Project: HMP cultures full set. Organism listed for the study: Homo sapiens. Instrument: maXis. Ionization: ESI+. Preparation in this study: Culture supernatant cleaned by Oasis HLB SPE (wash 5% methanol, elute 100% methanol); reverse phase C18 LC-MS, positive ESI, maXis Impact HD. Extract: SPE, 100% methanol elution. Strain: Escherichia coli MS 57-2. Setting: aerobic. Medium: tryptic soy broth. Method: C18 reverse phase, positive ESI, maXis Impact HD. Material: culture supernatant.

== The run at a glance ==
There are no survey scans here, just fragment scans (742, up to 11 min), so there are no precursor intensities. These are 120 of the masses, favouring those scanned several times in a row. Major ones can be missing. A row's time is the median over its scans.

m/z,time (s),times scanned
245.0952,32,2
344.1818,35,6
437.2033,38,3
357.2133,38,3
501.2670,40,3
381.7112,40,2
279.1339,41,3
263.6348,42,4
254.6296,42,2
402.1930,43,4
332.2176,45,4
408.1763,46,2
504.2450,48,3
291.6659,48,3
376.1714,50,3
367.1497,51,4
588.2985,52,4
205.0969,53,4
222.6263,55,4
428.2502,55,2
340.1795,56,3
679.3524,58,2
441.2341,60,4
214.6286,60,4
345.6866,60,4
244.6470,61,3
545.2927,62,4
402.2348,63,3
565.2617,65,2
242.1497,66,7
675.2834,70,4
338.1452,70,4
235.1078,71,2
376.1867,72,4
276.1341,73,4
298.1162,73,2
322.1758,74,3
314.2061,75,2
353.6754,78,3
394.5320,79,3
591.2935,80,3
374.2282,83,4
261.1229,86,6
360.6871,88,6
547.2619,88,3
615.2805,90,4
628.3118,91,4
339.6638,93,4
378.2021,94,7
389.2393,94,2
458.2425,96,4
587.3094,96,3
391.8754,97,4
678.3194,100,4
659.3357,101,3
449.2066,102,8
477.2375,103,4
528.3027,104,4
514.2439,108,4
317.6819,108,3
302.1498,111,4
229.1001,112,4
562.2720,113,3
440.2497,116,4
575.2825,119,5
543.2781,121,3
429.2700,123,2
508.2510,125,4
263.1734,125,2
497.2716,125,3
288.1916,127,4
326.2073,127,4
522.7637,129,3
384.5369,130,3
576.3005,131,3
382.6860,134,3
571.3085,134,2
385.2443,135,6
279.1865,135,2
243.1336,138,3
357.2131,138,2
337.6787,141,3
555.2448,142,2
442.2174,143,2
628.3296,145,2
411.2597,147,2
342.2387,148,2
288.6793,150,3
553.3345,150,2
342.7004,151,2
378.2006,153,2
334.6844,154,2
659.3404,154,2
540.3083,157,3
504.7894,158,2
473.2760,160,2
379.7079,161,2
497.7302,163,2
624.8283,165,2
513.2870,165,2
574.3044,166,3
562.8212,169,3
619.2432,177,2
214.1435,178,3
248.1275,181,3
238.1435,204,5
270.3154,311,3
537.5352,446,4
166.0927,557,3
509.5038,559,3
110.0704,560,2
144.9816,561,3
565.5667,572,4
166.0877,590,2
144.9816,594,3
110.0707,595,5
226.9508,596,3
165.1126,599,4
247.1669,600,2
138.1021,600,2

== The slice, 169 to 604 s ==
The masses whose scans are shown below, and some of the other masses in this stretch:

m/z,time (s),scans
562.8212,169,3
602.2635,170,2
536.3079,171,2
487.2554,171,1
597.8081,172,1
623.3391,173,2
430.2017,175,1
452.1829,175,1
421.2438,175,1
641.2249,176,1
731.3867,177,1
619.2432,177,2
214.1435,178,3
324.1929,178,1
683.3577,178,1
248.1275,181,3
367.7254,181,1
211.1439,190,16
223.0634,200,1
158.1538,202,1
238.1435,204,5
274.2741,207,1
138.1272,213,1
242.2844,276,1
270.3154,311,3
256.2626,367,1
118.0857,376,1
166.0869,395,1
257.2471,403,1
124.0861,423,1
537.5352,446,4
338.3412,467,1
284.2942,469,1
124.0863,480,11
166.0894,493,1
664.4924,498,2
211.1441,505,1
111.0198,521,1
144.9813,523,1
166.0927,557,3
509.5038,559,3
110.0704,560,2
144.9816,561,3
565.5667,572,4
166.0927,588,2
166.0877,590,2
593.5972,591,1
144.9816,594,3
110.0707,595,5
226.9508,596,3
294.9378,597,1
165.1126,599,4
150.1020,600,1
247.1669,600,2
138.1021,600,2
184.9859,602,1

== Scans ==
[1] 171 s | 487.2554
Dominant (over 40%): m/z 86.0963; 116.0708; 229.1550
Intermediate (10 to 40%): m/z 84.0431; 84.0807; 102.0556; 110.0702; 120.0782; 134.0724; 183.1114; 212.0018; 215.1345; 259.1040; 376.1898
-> Ion C25H35N4O6+, likely [M+H]+ of C25H34N4O6; structure open. Likely class: Polypeptides. A better scan would help confirm this.
Assigned peaks:
376.1898 C24H26NO3+
259.1040 C9H15N4O5+
229.1550 C11H21N2O3+
183.1114 C9H15N2O2+
134.0724 C9H10O+•
116.0708 C5H10NO2+
110.0702 C5H8N3+
102.0556 C4H8NO2+
86.0963 C5H12N+
84.0807 C5H10N+
Possible structures for C25H34N4O6 [M+H]+ (probability):
CC(C)CC(NC(=O)C(Cc1ccccc1)NC(=O)C1CCC(=O)N1)C(=O)N1CCCC1C(=O)O (in silico), p=0.08
CCC(C)C(NC(=O)C(Cc1ccccc1)NC(=O)C1CCC(=O)N1)C(=O)N1CCCC1C(=O)O (in silico), p=0.05
something else, p=0.87

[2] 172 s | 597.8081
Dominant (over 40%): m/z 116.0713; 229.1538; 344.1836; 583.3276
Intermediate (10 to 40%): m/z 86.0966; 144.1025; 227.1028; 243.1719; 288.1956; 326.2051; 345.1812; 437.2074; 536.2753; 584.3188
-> Fragments with one fitting formula: 144.1025 C7H14NO2+, 116.0713 C5H10NO2+, 86.0966 C5H12N+. Formula: undetermined. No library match.

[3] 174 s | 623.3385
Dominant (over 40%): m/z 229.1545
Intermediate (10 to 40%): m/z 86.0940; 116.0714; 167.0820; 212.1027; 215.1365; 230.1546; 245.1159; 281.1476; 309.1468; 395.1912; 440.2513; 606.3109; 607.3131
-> Ion C29H47N6O9+, likely [M+H]+ of C29H46N6O9; structure open. A better scan would help confirm this.
Assigned peaks:
606.3109 C29H44N5O9+
395.1912 C18H27N4O6+
281.1476 C14H21N2O4+
245.1159 C15H17O3+
230.1546 C15H20NO+
229.1545 C11H21N2O3+
212.1027 C9H14N3O3+
167.0820 C8H11N2O2+
116.0714 C5H10NO2+

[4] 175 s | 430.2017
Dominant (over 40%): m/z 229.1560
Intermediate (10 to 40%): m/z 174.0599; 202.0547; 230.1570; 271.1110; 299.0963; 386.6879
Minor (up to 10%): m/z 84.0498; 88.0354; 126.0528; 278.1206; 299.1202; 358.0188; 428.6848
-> Ion C19H32N3O6S+, likely [M+H]+ of C19H31N3O6S; structure open. Likely class: Carboxylic acids and derivatives. A better scan would help confirm this.
Assigned peaks:
299.1202 C17H19N2OS+
299.0963 C17H17NO2S+•
278.1206 C15H20NO2S+
271.1110 C12H19N2O3S+
229.1560 C14H19N3+•
202.0547 C11H10N2S+•

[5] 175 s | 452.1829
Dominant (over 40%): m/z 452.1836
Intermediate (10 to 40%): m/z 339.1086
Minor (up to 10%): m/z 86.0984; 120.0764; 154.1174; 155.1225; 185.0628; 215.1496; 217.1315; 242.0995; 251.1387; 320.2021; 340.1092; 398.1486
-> Comes out with scan 4, and the two masses fit one molecule, C19H31N3O6S, as [M+H]+ there and [M+Na]+ here. So this ion is probably C19H31N3NaO6S+.
Assigned peaks:
452.1836 C19H31N3NaO6S+ (precursor)
339.1086 C14H22NNaO5S+•
320.2021 C17H31NNaOS+
215.1496 C12H20N2Na+
185.0628 C9H13O2S+
120.0764 C3H10N3O2+

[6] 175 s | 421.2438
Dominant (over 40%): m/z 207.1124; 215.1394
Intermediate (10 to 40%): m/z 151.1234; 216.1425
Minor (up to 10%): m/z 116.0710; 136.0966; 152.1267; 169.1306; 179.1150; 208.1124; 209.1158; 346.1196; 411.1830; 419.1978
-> Ion C21H33N4O5+, likely [M+H]+ of C21H32N4O5; structure open. Likely class: Carboxylic acids and derivatives.
Assigned peaks:
215.1394 C10H19N2O3+
208.1124 C15H14N+
207.1124 C11H15N2O2+
151.1234 C9H15N2+
116.0710 C5H10NO2+

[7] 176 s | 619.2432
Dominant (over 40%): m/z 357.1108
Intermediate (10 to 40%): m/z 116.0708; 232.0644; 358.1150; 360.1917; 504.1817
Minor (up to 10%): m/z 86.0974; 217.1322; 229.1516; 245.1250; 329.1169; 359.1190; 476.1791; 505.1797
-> Ion formula probably C29H39N4O9S+.
Assigned peaks:
505.1797 C28H29N2O5S+
476.1791 C26H26N3O6+
357.1108 C15H21N2O6S+
217.1322 C13H17N2O+
116.0708 C5H10NO2+
86.0974 C5H12N+

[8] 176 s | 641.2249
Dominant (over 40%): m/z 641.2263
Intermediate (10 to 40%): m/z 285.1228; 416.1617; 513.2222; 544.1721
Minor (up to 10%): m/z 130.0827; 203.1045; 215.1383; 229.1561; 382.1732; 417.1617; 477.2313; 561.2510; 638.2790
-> Ion formula probably C29H38N4NaO9S+. This ion alone may not settle the call.
Assigned peaks:
641.2263 C29H38N4NaO9S+ (precursor)
229.1561 C14H22NaO+

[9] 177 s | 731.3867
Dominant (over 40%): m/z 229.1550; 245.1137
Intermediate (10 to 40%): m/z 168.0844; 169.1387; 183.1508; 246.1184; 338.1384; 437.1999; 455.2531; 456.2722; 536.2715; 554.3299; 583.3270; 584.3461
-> Formula: undetermined. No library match.

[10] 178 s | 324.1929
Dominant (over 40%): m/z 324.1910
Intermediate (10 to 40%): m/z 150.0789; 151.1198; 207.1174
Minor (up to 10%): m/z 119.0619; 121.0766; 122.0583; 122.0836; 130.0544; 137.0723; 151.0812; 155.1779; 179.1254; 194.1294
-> The ion is C16H26N3O4+. A better scan would help confirm this.

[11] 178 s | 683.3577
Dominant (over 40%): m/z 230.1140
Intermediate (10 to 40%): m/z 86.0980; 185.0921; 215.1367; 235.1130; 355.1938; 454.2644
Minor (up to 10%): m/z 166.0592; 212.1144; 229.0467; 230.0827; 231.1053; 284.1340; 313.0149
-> Ion C31H51N6O11+, likely [M+H]+ of C31H50N6O11; structure open. A better scan would help confirm this.
Assigned peaks:
313.0149 C8H5N6O8+
235.1130 C6H15N6O4+
230.1140 C9H16N3O4+
229.0467 C9H5N6O2+
212.1144 C8H14N5O2+
185.0921 C8H13N2O3+

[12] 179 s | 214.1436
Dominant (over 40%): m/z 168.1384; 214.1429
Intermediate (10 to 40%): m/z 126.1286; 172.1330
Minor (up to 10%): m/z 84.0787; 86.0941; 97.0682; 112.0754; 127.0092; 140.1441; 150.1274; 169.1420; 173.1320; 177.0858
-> Ion C11H20NO3+, likely [M+H]+ of C11H19NO3; structure open. Likely class: Carboxylic acids and derivatives. A better scan would help confirm this.
Assigned peaks:
214.1429 C11H20NO3+ (precursor)
172.1330 C9H18NO2+
168.1384 C10H18NO+
150.1274 C10H16N+
140.1441 C9H18N+
112.0754 C6H10NO+

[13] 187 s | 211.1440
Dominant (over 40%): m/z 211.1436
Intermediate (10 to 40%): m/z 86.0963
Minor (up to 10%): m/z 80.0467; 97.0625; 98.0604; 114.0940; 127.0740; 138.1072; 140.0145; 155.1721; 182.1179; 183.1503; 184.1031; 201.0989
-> Tentatively Cyclo(proline-leucine), CC(C)CC1NC(=O)C2CCCN2C1=O or a related isomer (C11H18N2O2, [M+H]+).

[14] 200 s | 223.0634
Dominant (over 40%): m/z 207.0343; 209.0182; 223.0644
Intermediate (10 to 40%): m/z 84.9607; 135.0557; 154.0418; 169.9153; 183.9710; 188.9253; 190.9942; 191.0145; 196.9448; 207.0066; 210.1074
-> Likely siloxane background ion. A better scan would help confirm this.

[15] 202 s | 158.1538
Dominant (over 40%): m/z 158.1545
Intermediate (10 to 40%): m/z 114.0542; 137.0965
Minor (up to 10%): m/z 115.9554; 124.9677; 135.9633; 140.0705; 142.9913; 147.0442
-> Ion formula probably C9H20NO+.

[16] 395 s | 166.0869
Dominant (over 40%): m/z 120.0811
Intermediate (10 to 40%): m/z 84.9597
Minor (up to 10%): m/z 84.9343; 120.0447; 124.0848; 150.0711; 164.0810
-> Ion C9H12NO2+, likely [M+H]+ of C9H11NO2; structure open. A better scan would help confirm this.
Assigned peaks:
120.0811 C8H10N+
120.0447 C7H6NO+
Possible structures for C9H11NO2 [M+H]+ (probability):
Phenylalanine, NC(Cc1ccccc1)C(=O)O, p=0.16
something else, p=0.84

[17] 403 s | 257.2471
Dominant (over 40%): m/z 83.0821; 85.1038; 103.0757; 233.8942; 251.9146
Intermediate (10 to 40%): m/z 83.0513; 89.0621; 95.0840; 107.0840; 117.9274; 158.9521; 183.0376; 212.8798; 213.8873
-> Fragments with one fitting formula: 103.0757 C5H11O2+. Formula: undetermined. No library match.

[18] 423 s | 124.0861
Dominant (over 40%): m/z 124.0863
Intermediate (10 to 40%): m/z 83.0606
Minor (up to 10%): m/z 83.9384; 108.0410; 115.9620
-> Ion formula probably C6H10N3+. A better scan would help confirm this.

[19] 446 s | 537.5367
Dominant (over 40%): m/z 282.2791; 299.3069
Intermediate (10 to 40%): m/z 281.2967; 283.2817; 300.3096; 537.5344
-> Tentatively N-[2-(hexadecanoylamino)ethyl]hexadecanamide, CCCCCCCCCCCCCCCC(=O)NCCNC(=O)CCCCCCCCCCCCCCC or a related isomer (C34H68N2O2, [M+H]+). Likely class: Fatty Acyls. A better scan would help confirm this.
Assigned peaks:
537.5344 C34H69N2O2+ (precursor)
299.3069 C18H39N2O+
282.2791 C18H36NO+

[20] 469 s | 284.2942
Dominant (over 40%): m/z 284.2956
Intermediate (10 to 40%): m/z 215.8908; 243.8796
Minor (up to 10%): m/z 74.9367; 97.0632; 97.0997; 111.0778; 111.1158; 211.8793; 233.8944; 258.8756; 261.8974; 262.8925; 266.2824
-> Ion formula probably C18H38NO+.

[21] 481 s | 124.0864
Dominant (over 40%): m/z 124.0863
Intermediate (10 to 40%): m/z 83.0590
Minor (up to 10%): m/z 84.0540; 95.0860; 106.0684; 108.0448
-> The ion is C6H10N3+.

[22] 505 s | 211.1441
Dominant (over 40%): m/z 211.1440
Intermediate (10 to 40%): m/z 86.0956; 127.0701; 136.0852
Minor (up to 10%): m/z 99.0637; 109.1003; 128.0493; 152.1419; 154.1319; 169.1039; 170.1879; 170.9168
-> Ion formula probably C11H19N2O2+.

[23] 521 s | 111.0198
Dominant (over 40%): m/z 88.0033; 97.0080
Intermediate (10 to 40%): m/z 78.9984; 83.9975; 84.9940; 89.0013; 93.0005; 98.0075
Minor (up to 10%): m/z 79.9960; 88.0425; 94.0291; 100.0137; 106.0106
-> Ion formula probably C2H8O3P+. A better scan would help confirm this. Some main peaks are unassigned, so the spectrum may be mixed.

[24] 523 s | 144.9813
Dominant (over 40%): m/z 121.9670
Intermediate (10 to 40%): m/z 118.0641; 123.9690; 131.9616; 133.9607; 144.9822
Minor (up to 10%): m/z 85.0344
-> Ion formula probably C2H7ClO3P+. A better scan would help confirm this. Some main peaks are unassigned, so the spectrum may be mixed.

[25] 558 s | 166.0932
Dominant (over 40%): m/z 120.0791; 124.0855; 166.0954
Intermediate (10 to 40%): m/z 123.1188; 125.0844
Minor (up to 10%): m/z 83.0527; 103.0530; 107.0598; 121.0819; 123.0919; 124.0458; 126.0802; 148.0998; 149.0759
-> Formula: undetermined. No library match.

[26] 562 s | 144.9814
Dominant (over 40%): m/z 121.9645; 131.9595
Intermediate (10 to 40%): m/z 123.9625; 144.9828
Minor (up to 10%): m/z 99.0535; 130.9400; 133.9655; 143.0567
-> Likely inorganic or metal-containing ion.

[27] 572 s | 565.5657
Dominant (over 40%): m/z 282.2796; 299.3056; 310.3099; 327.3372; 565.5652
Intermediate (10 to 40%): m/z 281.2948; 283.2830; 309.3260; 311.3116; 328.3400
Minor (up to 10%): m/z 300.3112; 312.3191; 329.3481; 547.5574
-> [M+H]+ of C36H72N2O2; probably N-[2-(hexadecanoylamino)ethyl]octadecanamide, CCCCCCCCCCCCCCCCCC(=O)NCCNC(=O)CCCCCCCCCCCCCCC or a near isomer. Likely class: Fatty Acyls.
Assigned peaks:
565.5652 C36H73N2O2+ (precursor)
547.5574 C36H71N2O+
327.3372 C20H43N2O+
310.3099 C20H40NO+
309.3260 C20H41N2+
299.3056 C18H39N2O+
282.2796 C18H36NO+
281.2948 C18H37N2+

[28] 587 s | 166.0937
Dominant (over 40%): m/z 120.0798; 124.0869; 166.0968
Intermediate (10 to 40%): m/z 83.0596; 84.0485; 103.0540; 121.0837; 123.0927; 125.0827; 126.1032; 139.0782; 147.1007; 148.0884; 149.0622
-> Fragments with one fitting formula: 83.0596 C4H7N2+. Formula: undetermined. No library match.

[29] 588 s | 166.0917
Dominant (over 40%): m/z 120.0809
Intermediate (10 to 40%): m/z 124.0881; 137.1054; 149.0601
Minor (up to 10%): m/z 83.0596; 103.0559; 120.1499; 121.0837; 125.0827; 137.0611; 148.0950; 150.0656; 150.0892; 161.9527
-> Formula: undetermined. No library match.

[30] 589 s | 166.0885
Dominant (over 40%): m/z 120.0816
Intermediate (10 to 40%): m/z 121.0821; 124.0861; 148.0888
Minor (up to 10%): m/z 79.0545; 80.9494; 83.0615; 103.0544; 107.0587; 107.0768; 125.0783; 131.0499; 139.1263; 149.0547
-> Fragments with one fitting formula: 120.0816 C8H10N+. Formula: undetermined. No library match.

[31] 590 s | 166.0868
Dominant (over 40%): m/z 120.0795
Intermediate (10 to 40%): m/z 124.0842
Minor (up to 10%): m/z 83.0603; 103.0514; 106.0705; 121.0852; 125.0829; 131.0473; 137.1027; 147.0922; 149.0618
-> Likely Phenylalanine, NC(Cc1ccccc1)C(=O)O (C9H11NO2, [M+H]+). Likely class: Carboxylic acids and derivatives.
Assigned peaks:
120.0795 C8H10N+ phenylalanine immonium
Possible structures for C9H11NO2 [M+H]+ (probability):
Phenylalanine, NC(Cc1ccccc1)C(=O)O, p=0.88
something else, p=0.12

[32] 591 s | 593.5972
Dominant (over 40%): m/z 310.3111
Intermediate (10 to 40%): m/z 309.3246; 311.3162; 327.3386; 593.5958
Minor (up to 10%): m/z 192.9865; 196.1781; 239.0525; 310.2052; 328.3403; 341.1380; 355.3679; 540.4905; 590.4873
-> [M+H]+ of C38H76N2O2; probably CCCCCCCCCCCCCCCCCC(=O)NCCNC(=O)CCCCCCCCCCCCCCCCC or a near isomer. Likely class: Fatty Acyls.
Assigned peaks:
593.5958 C38H77N2O2+ (precursor)
327.3386 C20H43N2O+
310.3111 C20H40NO+
309.3246 C20H41N2+

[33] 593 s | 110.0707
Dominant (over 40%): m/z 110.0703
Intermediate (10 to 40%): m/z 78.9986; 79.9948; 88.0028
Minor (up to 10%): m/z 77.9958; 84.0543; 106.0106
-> Ion formula probably C5H8N3+. A better scan would help confirm this.

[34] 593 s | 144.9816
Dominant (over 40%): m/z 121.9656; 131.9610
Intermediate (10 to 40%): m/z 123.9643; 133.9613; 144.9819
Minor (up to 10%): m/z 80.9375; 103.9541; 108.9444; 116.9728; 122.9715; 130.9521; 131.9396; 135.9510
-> Likely inorganic or metal-containing ion.

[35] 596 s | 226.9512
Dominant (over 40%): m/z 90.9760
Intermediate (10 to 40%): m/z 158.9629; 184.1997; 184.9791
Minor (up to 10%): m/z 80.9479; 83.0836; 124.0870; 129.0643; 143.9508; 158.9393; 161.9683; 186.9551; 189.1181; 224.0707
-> Likely salt cluster ion. A better scan would help confirm this.

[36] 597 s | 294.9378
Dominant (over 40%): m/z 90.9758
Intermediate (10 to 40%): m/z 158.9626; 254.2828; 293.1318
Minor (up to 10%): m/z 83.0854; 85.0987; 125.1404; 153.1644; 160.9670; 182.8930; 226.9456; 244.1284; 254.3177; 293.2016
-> Fragments with one fitting formula: 83.0854 C6H11+. Formula: undetermined. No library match.

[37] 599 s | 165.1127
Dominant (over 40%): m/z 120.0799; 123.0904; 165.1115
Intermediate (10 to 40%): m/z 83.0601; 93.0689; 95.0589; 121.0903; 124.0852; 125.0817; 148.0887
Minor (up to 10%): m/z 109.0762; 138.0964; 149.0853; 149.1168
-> The ion is C8H13N4+. A better scan would help confirm this.

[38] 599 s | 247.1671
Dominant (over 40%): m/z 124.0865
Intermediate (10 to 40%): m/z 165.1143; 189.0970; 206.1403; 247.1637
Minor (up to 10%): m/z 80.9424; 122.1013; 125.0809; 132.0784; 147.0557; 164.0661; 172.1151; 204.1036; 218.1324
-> The ion is C12H19N6+. A better scan would help confirm this.
Assigned peaks:
247.1637 C12H19N6+ (precursor)
206.1403 C10H16N5+
165.1143 C8H13N4+
125.0809 C5H9N4+
124.0865 C6H10N3+

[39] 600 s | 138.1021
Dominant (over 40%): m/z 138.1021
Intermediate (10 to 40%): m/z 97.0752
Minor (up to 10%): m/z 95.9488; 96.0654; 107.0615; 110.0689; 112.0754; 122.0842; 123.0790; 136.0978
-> The ion is C7H12N3+.

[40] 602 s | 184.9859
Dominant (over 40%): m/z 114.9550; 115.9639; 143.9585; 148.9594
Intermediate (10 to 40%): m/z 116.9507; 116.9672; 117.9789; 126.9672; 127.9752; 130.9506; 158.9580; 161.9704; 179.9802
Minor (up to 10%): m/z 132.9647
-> Likely inorganic or metal-containing ion.

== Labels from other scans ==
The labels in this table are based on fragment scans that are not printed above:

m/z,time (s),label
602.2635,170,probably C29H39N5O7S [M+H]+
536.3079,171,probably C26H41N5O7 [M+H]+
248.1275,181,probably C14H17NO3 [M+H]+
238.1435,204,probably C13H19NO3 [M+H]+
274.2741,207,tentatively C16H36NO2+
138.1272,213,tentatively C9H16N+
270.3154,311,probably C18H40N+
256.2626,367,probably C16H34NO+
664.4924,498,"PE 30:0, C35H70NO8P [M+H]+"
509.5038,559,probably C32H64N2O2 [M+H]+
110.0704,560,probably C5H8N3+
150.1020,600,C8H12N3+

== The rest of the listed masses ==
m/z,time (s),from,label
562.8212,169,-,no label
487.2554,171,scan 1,probably C25H34N4O6 [M+H]+
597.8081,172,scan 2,no label
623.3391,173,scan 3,probably C29H46N6O9 [M+H]+
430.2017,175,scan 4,probably C19H31N3O6S [M+H]+
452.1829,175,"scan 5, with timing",probably [M+Na]+ of the molecule that gives 430.2017 (C19H31N3O6S)
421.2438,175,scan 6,probably C21H32N4O5 [M+H]+
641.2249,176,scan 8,tentatively C29H38N4NaO9S+
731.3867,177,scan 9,no label
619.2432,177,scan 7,tentatively C29H39N4O9S+
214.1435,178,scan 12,probably C11H19NO3 [M+H]+
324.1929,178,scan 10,probably C16H26N3O4+
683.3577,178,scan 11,probably C31H50N6O11 [M+H]+
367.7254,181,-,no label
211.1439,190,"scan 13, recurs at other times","tentatively Cyclo(proline-leucine) or an isomer, C11H18N2O2 [M+H]+ (perhaps background, or a peak's tail)"
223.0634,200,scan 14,probably a siloxane background ion
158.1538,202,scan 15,tentatively C9H20NO+
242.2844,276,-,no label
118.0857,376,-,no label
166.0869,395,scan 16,probably C9H11NO2 [M+H]+
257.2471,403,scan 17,no label
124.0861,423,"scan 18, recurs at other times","tentatively C6H10N3+ (perhaps background, or a peak's tail)"
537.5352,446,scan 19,"tentatively N-[2-(hexadecanoylamino)ethyl]hexadecanamide or an isomer, C34H68N2O2 [M+H]+, usually a lab contaminant"
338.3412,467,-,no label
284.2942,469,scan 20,tentatively C18H38NO+
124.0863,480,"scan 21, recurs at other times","probably C6H10N3+ (perhaps background, or a peak's tail)"
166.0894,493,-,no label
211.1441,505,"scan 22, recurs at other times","tentatively C11H19N2O2+ (perhaps background, or a peak's tail)"
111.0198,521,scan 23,tentatively C2H8O3P+ (the spectrum may be mixed)
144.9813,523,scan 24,tentatively C2H7ClO3P+ (the spectrum may be mixed)
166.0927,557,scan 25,no label
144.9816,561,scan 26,probably an inorganic or metal-containing ion
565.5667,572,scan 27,"likely N-[2-(hexadecanoylamino)ethyl]octadecanamide or an isomer, C36H72N2O2 [M+H]+, usually a lab contaminant"
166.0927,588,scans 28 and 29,no label
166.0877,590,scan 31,"likely Phenylalanine, C9H11NO2 [M+H]+"
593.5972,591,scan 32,"likely CCCCCCCCCCCCCCCCCC(=O)NCCNC(=O)CCCCCCCCCCCCCCCCC or an isomer, C38H76N2O2 [M+H]+, usually a lab contaminant"
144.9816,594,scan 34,probably an inorganic or metal-containing ion
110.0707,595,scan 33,tentatively C5H8N3+
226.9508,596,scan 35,probably a salt cluster ion
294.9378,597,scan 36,no label
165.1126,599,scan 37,probably C8H13N4+
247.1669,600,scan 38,probably C12H19N6+
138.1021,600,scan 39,probably C7H12N3+
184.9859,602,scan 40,probably an inorganic or metal-containing ion

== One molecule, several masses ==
- At 175 s, 2 masses probably come from one molecule, C19H31N3O6S: 430.2017 [M+H]+ and 452.1829 [M+Na]+.